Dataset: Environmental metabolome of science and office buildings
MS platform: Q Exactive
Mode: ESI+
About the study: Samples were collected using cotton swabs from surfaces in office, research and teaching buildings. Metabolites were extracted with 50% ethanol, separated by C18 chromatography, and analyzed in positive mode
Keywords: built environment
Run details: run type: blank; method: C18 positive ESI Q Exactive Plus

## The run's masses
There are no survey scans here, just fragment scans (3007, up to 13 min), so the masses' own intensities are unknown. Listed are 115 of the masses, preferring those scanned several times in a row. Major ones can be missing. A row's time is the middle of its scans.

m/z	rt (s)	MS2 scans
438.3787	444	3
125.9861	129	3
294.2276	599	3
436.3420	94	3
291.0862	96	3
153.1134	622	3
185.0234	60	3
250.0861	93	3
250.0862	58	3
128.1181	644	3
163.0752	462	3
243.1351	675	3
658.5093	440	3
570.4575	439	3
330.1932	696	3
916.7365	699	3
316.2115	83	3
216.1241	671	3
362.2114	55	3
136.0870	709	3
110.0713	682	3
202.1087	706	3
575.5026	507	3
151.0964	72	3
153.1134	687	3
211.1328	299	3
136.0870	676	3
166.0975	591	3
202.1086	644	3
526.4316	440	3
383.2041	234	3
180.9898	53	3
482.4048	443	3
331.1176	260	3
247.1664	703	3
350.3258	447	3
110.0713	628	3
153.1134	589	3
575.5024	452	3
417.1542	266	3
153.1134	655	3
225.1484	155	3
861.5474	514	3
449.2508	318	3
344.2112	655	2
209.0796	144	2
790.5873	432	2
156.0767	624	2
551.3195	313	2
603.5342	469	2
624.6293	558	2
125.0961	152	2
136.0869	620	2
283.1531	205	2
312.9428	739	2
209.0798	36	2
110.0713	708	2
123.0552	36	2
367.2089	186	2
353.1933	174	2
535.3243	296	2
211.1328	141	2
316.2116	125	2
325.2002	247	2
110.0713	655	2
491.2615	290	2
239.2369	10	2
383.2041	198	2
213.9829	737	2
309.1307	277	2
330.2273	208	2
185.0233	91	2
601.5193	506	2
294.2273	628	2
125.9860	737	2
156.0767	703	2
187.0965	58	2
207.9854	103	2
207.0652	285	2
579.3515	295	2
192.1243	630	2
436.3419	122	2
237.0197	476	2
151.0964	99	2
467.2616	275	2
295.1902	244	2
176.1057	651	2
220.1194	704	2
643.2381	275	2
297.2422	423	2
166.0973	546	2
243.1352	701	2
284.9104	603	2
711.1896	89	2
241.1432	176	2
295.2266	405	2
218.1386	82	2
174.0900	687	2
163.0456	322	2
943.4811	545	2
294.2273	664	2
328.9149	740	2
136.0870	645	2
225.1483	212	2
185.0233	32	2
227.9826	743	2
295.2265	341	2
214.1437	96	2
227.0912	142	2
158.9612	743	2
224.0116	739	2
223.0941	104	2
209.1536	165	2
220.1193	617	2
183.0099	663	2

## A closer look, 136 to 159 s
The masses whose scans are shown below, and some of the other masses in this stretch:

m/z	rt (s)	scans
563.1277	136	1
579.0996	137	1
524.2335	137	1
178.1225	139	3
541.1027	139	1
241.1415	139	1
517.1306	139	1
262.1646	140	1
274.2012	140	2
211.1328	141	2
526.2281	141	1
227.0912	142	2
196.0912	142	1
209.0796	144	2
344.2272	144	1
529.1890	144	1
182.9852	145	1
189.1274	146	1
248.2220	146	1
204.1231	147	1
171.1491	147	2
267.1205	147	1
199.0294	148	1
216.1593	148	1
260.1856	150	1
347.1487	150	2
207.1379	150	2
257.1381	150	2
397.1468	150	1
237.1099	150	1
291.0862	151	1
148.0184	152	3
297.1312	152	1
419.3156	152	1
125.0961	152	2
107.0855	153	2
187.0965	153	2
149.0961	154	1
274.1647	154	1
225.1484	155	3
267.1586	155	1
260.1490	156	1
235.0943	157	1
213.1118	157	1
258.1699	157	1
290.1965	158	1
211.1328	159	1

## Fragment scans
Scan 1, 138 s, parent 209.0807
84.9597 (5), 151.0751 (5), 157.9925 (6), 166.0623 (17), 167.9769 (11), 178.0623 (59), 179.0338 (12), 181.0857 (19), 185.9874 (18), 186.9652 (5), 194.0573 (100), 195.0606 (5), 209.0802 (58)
Tentative composition C11H13O4+.
Annotated peaks: 209.0802: precursor | 194.0573: C10H10O4+• | 181.0857: C10H13O3+ (CO lost) | 179.0338: C9H7O4+ (C2H6 lost) | 178.0623: C10H10O3+• | 166.0623: C9H10O3+• | 151.0751: C9H11O2+ (C2H2O2 lost)

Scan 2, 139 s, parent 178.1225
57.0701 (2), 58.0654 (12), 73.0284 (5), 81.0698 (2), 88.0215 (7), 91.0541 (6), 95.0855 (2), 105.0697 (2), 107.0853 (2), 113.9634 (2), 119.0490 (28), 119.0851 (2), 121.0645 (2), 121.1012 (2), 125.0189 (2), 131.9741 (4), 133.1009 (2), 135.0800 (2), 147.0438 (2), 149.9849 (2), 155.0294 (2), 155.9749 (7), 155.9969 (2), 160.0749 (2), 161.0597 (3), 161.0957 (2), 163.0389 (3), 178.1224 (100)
Ion C11H16NO+, likely [M+H]+ of C11H15NO; structure open.
Annotated peaks: 178.1224: precursor | 161.0957: C11H13O+ (NH3 lost) | 135.0800: C9H11O+ (C2H5N lost) | 133.1009: C10H13+ (CH3NO lost) | 121.0645: C8H9O+ (C3H7N lost) | 119.0851: C9H11+ (C2H5NO lost) | 119.0490: C8H7O+ (C3H9N lost) | 107.0853: C8H11+ (C3H5NO lost) | 105.0697: C8H9+ (C3H7NO lost) | 95.0855: C7H11+ (C4H5NO lost) | 91.0541: C7H7+ (C4H9NO lost) | 81.0698: C6H9+ (C5H7NO lost) | 58.0654: C3H8N+ (C8H8O lost) | 57.0701: C4H9+ (C7H7NO lost)

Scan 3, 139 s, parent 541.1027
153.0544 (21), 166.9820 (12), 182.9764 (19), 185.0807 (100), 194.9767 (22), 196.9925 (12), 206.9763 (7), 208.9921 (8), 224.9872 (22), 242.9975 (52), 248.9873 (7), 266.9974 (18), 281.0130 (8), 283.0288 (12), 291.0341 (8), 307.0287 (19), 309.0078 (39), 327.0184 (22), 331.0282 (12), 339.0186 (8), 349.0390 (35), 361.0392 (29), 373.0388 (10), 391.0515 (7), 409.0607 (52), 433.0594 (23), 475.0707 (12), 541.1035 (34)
Candidate ion formulas, none certain: C19H25O18+, score 0.83. The first would be C19H24O18 as [M+H]+. Under C19H25O18+: assigned product ions: 475.0707 C18H19O15+, 409.0607 C14H17O14+, 391.0515 C14H15O13+, 373.0388 C14H13O12+, 361.0392 C13H13O12+, 349.0390 C12H13O12+, 339.0186 C10H11O13+, 331.0282 C12H11O11+, 327.0184 C9H11O13+, 309.0078 C9H9O12+, 307.0287 C10H11O11+, 291.0341 C10H11O10+, 283.0288 C8H11O11+, 281.0130 C8H9O11+, 266.9974 C7H7O11+, 248.9873 C7H5O10+, 208.9921 C5H5O9+, 206.9763 C5H3O9+, 185.0807 C9H13O4+, 153.0544 C8H9O3+. Precursor loses C5H8O4 to 409.0607, C6H12O6 to 361.0392.

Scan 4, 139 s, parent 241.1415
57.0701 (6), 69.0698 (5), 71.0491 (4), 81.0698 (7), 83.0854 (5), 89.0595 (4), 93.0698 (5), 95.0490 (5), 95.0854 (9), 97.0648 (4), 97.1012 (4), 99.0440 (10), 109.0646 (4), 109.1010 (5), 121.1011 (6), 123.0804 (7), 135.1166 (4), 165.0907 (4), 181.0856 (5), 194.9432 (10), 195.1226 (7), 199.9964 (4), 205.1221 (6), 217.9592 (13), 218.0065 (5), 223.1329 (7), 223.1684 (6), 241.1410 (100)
By mass alone: 135.1166 C10H15+, 123.0804 C8H11O+, 109.1010 C8H13+, 109.0646 C7H9O+, 99.0440 C5H7O2+, 97.1012 C7H13+, 97.0648 C6H9O+, 95.0854 C7H11+, 95.0490 C6H7O+, 93.0698 C7H9+, 89.0595 C4H9O2+, 83.0854 C6H11+, 81.0698 C6H9+, 71.0491 C4H7O+, 69.0698 C5H9+, 57.0701 C4H9+.

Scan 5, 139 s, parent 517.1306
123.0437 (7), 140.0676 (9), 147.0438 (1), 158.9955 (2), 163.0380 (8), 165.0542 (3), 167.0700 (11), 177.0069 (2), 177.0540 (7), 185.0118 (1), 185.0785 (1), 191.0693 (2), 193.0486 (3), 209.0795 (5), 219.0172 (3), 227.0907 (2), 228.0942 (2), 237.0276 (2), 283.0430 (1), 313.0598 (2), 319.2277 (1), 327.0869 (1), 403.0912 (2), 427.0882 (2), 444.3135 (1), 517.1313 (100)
Tentative composition C23H26NaO12+. A better scan would help confirm this.
Annotated peaks: 517.1313: precursor | 427.0882: C18H19O12+ (C5H7Na lost) | 327.0869: C18H15O6+ (C5H11NaO6 lost) | 283.0430: C10H12NaO8+ | 228.0942: C18H12+• | 227.0907: C11H15O5+ | 193.0486: C10H9O4+ | 191.0693: C11H11O3+ | 185.0785: C7H14NaO4+ | 177.0540: C10H9O3+ | 167.0700: C9H11O3+ | 165.0542: C9H9O3+ | 163.0380: C9H7O3+ | 147.0438: C9H7O2+ | 123.0437: C7H7O2+

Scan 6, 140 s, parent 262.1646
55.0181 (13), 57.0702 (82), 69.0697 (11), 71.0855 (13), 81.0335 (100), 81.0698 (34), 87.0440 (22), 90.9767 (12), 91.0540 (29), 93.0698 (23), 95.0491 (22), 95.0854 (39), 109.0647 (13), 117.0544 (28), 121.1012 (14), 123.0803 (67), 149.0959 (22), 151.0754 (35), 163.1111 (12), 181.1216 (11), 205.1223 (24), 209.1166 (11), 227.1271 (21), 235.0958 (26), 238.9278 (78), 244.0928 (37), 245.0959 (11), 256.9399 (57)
Tentative composition C12H24NO5+.
Annotated peaks: 227.1271: C12H19O4+ (H2O + NH3 lost) | 209.1166: C12H17O3+ (2 H2O + NH3 lost) | 181.1216: C11H17O2+ | 163.1111: C11H15O+ | 151.0754: C9H11O2+ | 149.0959: C10H13O+ | 123.0803: C8H11O+ | 117.0544: C5H9O3+ (C7H15NO2 lost) | 109.0647: C7H9O+ | 95.0854: C7H11+ (C5H13NO5 lost) | 95.0491: C6H7O+ | 93.0698: C7H9+ | 91.0540: C7H7+ | 87.0440: C4H7O2+ (C8H17NO3 lost) | 81.0698: C6H9+ (C6H15NO5 lost) | 81.0335: C5H5O+ | 71.0855: C5H11+ (C7H13NO5 lost) | 69.0697: C5H9+ (C7H15NO5 lost) | 57.0702: C4H9+ | 55.0181: C3H3O+

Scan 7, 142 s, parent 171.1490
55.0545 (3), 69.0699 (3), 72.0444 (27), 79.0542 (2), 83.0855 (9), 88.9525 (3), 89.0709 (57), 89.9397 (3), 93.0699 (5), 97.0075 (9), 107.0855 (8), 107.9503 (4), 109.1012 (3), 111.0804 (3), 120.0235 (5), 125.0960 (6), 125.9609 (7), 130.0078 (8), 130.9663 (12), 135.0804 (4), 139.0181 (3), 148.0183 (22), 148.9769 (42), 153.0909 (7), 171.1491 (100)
[M+H]+ of C9H18N2O; a weak lead is 3-Cyclohexyl-1,1-dimethylurea, CN(C)C(=O)NC1CCCCC1 or something close to it.

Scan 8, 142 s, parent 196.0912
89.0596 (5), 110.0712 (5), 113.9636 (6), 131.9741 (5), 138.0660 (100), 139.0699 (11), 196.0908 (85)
By mass alone: 110.0712 C5H8N3+.

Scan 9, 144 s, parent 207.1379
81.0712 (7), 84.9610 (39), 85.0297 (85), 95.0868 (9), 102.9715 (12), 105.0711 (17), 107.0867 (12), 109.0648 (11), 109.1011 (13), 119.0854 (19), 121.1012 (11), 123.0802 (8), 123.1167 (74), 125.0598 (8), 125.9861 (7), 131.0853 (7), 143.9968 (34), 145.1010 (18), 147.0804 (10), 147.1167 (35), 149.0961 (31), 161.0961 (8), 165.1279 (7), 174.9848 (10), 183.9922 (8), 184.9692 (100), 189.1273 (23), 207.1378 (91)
The ion is C13H19O2+. A better scan would help confirm this.

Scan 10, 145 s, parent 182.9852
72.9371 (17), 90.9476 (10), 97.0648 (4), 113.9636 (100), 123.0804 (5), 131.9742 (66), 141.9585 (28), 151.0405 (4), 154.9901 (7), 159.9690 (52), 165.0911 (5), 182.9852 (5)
Reads as inorganic or metal-containing ion.

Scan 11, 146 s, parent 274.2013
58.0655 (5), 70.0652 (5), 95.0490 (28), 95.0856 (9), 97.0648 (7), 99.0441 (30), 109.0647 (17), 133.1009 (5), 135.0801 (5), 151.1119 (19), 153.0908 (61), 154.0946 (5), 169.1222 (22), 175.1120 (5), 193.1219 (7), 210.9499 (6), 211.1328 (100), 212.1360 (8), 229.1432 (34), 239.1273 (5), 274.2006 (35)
Ion C14H28NO4+, likely [M+NH4]+ of C14H24O4; structure open.
Annotated peaks: 274.2006: precursor | 229.1432: C12H21O4+ (C2H7N lost) | 211.1328: C12H19O3+ | 193.1219: C12H17O2+ | 175.1120: C12H15O+ | 169.1222: C10H17O2+ (C4H11NO2 lost) | 135.0801: C9H11O+ | 133.1009: C10H13+ | 109.0647: C7H9O+ | 99.0441: C5H7O2+ (C9H21NO2 lost) | 97.0648: C6H9O+ (C8H19NO3 lost) | 95.0856: C7H11+ (C7H17NO4 lost) | 95.0490: C6H7O+

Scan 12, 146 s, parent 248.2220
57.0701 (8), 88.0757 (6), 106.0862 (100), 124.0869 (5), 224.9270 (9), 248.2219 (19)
Ion C13H30NO3+, likely [M+H]+ of C13H29NO3; structure open. Class: Organonitrogen compounds.
Annotated peaks: 248.2219: precursor | 106.0862: C4H12NO2+ (C9H18O lost) | 88.0757: C4H10NO+ (C9H20O2 lost) | 57.0701: C4H9+ (C9H21NO3 lost)

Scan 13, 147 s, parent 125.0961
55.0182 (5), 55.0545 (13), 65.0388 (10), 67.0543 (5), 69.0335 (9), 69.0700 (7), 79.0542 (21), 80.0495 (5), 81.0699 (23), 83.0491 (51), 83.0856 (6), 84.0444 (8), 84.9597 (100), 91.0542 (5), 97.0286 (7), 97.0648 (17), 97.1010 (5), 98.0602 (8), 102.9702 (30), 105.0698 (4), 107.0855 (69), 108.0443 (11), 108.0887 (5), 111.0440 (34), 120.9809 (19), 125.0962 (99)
Ion C8H13O+, likely [M+H]+ of C8H12O; structure open.
Candidates for C8H12O [M+H]+, with the chance of each: 3,5-Dimethyl-2-cyclohexen-1-one, CC1=CC(=O)CC(C)C1, p=0.06 | 3,4-dimethylcyclohex-2-en-1-one, CC1=CC(=O)CCC1C, p=0.06 | 2,5-dimethylcyclohex-2-en-1-one, CC1=CCC(C)CC1=O, p=0.05 | not listed, p=0.83
Annotated peaks: 125.0962: precursor | 107.0855: C8H11+ (H2O lost) | 97.1010: C7H13+ (CO lost) | 97.0648: C6H9O+ (C2H4 lost) | 91.0542: C7H7+ | 83.0856: C6H11+ (C2H2O lost) | 83.0491: C5H7O+ (C3H6 lost) | 81.0699: C6H9+ (C2H4O lost) | 79.0542: C6H7+ (C2H6O lost) | 69.0700: C5H9+ (C3H4O lost) | 69.0335: C4H5O+ (C4H8 lost) | 67.0543: C5H7+ (C3H6O lost) | 65.0388: C5H5+ (C3H8O lost) | 55.0545: C4H7+ (C4H6O lost) | 55.0182: C3H3O+ (C5H10 lost)

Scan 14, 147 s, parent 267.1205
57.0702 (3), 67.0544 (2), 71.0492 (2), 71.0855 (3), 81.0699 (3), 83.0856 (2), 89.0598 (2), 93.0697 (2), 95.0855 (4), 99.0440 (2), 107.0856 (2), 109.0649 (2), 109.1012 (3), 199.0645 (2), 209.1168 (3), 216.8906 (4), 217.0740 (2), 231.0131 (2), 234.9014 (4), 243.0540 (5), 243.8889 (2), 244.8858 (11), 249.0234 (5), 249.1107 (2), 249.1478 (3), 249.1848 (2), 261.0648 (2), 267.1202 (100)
Tentative composition C12H20NaO5+. A better scan would help confirm this.

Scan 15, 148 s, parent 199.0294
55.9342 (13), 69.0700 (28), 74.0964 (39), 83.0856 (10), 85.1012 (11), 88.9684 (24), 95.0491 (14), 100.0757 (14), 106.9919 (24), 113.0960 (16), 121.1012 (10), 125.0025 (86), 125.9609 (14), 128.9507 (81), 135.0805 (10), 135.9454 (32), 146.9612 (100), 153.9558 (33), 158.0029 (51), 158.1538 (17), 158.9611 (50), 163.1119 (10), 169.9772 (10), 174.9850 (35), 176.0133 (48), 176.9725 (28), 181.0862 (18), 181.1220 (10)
Unknown.

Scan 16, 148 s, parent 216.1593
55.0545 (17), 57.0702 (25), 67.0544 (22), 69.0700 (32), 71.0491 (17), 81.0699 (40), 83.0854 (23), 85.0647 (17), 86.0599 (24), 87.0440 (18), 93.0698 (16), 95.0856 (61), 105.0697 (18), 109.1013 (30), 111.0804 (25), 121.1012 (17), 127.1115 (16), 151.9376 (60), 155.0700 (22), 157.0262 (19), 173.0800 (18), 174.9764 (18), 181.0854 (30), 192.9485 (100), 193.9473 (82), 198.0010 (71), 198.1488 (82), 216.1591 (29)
The ion is C11H22NO3+.
Annotated peaks: 216.1591: precursor | 198.1488: C11H20NO2+ (H2O lost) | 127.1115: C8H15O+ (C3H7NO2 lost) | 111.0804: C7H11O+ (C4H11NO2 lost) | 109.1013: C8H13+ (C3H9NO3 lost) | 105.0697: C8H9+ | 95.0856: C7H11+ (C4H11NO3 lost) | 93.0698: C7H9+ | 87.0440: C4H7O2+ (C7H15NO lost) | 85.0647: C5H9O+ (C6H13NO2 lost) | 83.0854: C6H11+ (C5H11NO3 lost) | 81.0699: C6H9+ (C5H13NO3 lost) | 71.0491: C4H7O+ (C7H15NO2 lost) | 69.0700: C5H9+ (C6H13NO3 lost) | 67.0544: C5H7+ (C6H15NO3 lost) | 57.0702: C4H9+ (C7H13NO3 lost) | 55.0545: C4H7+ (C7H15NO3 lost)

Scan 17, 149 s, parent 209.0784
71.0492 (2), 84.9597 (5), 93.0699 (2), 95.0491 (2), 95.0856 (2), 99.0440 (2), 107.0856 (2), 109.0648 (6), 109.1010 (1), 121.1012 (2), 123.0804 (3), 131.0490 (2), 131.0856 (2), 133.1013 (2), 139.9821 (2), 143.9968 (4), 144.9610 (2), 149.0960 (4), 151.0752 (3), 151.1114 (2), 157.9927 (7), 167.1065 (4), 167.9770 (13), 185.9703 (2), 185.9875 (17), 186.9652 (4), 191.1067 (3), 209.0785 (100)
The ion is C9H14NaO4+. This ion alone may not settle the call.

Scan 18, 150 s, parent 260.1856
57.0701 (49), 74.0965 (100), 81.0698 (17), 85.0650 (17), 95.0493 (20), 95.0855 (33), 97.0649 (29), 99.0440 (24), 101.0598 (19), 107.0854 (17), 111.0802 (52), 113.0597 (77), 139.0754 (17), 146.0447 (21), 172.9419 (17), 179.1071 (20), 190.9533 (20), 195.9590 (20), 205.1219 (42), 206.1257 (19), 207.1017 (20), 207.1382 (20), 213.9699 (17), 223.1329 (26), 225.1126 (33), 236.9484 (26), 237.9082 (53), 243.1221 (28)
Tentative composition C13H26NO4+.
Annotated peaks: 207.1382: C13H19O2+ (2 H2O + NH3 lost) | 179.1071: C11H15O2+ | 146.0447: C5H8NO4+ (C8H18 lost) | 139.0754: C8H11O2+ | 113.0597: C6H9O2+ (C7H17NO2 lost) | 111.0802: C7H11O+ (C6H15NO3 lost) | 107.0854: C8H11+ | 101.0598: C5H9O2+ (C8H17NO2 lost) | 99.0440: C5H7O2+ (C8H19NO2 lost) | 97.0649: C6H9O+ (C7H17NO3 lost) | 95.0855: C7H11+ (C6H15NO4 lost) | 95.0493: C6H7O+ | 85.0650: C5H9O+ (C8H17NO3 lost) | 81.0698: C6H9+ (C7H17NO4 lost) | 74.0965: C4H12N+ (C9H14O4 lost) | 57.0701: C4H9+

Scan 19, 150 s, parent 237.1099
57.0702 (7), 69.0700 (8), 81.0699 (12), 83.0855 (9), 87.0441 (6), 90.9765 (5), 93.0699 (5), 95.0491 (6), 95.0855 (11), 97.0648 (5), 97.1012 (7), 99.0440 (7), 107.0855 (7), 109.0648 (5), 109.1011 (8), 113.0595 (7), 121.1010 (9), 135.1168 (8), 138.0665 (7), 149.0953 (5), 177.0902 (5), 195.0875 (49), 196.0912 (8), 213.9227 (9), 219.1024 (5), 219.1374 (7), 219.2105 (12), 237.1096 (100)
Tentative composition C11H18NaO4+. This ion alone may not settle the call.
Annotated peaks: 237.1096: precursor | 177.0902: C11H13O2+ | 149.0953: C10H13O+ | 135.1168: C10H15+ (CH3NaO4 lost) | 113.0595: C6H9O2+ (C5H9NaO2 lost) | 109.1011: C8H13+ (C3H5NaO4 lost) | 109.0648: C7H9O+ (C4H9NaO3 lost) | 107.0855: C8H11+ (C3H7NaO4 lost) | 99.0440: C5H7O2+ (C6H11NaO2 lost) | 97.1012: C7H13+ (C4H5NaO4 lost) | 97.0648: C6H9O+ (C5H9NaO3 lost) | 95.0855: C7H11+ (C4H7NaO4 lost) | 95.0491: C6H7O+ (C5H11NaO3 lost) | 93.0699: C7H9+ (C4H9NaO4 lost) | 87.0441: C4H7O2+ (C7H11NaO2 lost) | 83.0855: C6H11+ (C5H7NaO4 lost) | 81.0699: C6H9+ (C5H9NaO4 lost) | 69.0700: C5H9+ (C6H9NaO4 lost) | 57.0702: C4H9+ (C7H9NaO4 lost)

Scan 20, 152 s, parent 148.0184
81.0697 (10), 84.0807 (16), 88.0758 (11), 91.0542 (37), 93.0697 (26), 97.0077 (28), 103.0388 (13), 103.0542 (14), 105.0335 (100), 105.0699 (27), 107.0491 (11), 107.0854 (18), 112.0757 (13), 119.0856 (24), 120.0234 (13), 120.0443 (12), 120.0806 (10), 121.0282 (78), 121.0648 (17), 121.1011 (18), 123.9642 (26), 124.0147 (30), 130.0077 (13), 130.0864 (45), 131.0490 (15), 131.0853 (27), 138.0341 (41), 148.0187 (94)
Precursor loses H2O to 130.0077, CO to 120.0234. By mass alone: 103.0388 C4H7O3+.

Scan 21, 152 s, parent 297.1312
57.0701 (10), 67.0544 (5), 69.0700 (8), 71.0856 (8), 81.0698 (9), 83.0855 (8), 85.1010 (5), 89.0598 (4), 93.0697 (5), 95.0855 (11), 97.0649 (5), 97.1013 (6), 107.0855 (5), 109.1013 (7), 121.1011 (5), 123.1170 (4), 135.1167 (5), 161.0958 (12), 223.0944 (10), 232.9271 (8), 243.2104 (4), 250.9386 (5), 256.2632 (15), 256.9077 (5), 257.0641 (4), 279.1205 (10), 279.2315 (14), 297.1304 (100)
Tentative composition C13H22NaO6+. This ion alone may not settle the call.
Annotated peaks: 297.1304: precursor | 279.1205: C13H20NaO5+ (H2O lost) | 223.0944: C10H16NaO4+ (C3H6O2 lost) | 161.0958: C11H13O+ | 135.1167: C10H15+ (C3H7NaO6 lost) | 123.1170: C9H15+ (C4H7NaO6 lost) | 109.1013: C8H13+ (C5H9NaO6 lost) | 107.0855: C8H11+ (C5H11NaO6 lost) | 97.1013: C7H13+ | 97.0649: C6H9O+ | 95.0855: C7H11+ | 93.0697: C7H9+ | 89.0598: C4H9O2+ | 85.1010: C6H13+ | 83.0855: C6H11+ | 81.0698: C6H9+ | 71.0856: C5H11+ | 69.0700: C5H9+ | 67.0544: C5H7+ | 57.0701: C4H9+

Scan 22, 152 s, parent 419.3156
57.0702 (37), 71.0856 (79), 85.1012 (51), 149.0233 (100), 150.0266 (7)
Ion C26H43O4+, likely [M+H]+ of C26H42O4; structure open. Class: Benzene and substituted derivatives.
Annotated peaks: 149.0233: C8H5O3+ | 85.1012: C6H13+ | 71.0856: C5H11+ | 57.0702: C4H9+

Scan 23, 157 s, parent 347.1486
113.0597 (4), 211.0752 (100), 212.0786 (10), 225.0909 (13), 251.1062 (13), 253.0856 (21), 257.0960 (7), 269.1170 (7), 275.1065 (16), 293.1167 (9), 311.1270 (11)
[M+H]+ of C19H22O6; a weak lead is Oc1ccc2cc1-c1cc(ccc1O)CC(O)C(O)CC(O)C(O)C2 or something close to it.
Candidates for C19H22O6 [M+H]+, with the chance of each: Oc1ccc2cc1-c1cc(ccc1O)CC(O)C(O)CC(O)C(O)C2, p=0.35 | Oc1ccc2cc1-c1cc(ccc1O)CC(O)C(O)C(O)CC(O)C2, p=0.11 | not listed, p=0.54
Annotated peaks: 311.1270: C19H19O4+ (2 H2O lost) | 293.1167: C19H17O3+ (3 H2O lost) | 275.1065: C19H15O2+ | 269.1170: C17H17O3+ (C2H6O3 lost) | 257.0960: C19H13O+ | 253.0856: C16H13O3+ | 251.1062: C17H15O2+ | 225.0909: C15H13O2+ (C4H10O4 lost) | 211.0752: C14H11O2+ (C5H12O4 lost) | 113.0597: C6H9O2+

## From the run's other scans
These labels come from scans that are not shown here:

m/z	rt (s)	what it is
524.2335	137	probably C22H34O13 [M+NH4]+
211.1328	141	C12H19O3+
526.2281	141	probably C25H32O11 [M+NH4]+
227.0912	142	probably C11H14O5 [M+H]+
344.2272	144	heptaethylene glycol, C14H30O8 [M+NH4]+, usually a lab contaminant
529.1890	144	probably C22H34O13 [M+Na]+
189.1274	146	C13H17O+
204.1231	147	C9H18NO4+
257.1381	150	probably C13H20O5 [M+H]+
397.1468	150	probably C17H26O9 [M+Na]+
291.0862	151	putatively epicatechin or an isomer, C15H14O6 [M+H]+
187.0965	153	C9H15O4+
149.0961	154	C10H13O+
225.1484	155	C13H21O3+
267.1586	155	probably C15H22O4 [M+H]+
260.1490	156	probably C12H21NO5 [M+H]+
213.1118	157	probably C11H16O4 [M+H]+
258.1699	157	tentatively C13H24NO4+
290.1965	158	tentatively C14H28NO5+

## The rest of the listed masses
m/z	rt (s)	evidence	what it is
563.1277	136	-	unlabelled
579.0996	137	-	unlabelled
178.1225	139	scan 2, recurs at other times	probably C11H15NO [M+H]+ (perhaps background, or a peak's tail)
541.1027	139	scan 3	unlabelled
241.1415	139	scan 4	unlabelled
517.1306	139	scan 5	tentatively C23H26NaO12+
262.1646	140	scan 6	tentatively C12H24NO5+
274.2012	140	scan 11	probably C14H24O4 [M+NH4]+
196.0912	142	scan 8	unlabelled
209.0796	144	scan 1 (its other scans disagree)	tentatively C11H13O4+
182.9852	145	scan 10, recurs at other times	probably an inorganic or metal-containing ion (perhaps background, or a peak's tail)
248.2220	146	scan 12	probably C13H29NO3 [M+H]+
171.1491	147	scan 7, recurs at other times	tentatively 3-Cyclohexyl-1,1-dimethylurea or an isomer, C9H18N2O [M+H]+ (perhaps background, or a peak's tail)
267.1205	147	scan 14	tentatively C12H20NaO5+
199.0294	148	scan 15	unlabelled
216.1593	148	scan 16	C11H22NO3+
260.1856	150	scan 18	tentatively C13H26NO4+
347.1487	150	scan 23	tentatively Oc1ccc2cc1-c1cc(ccc1O)CC(O)C(O)CC(O)C(O)C2 or an isomer, C19H22O6 [M+H]+
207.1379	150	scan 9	probably C13H19O2+
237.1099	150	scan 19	tentatively C11H18NaO4+
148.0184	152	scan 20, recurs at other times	unlabelled (perhaps background, or a peak's tail)
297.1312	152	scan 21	tentatively C13H22NaO6+
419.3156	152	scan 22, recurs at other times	probably C26H42O4 [M+H]+ (perhaps background, or a peak's tail)
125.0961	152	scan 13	probably C8H12O [M+H]+
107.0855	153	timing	probably [M+H-H2O]+ of the molecule that gives 125.0961 (C8H12O)
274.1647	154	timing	probably [M+NH4]+ of the molecule that gives 257.1381 (C13H20O5)
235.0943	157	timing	probably [M+Na]+ of the molecule that gives 213.1118 (C11H16O4)
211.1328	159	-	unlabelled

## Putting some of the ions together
- At 150 s, 2 masses probably come from one molecule, C13H20O5: 257.1381 [M+H]+ and 274.1647 [M+NH4]+.
- At 152 s, 2 masses probably come from one molecule, C8H12O: 125.0961 [M+H]+ and 107.0855 [M+H-H2O]+.
- At 157 s, 2 masses probably come from one molecule, C11H16O4: 213.1118 [M+H]+ and 235.0943 [M+Na]+.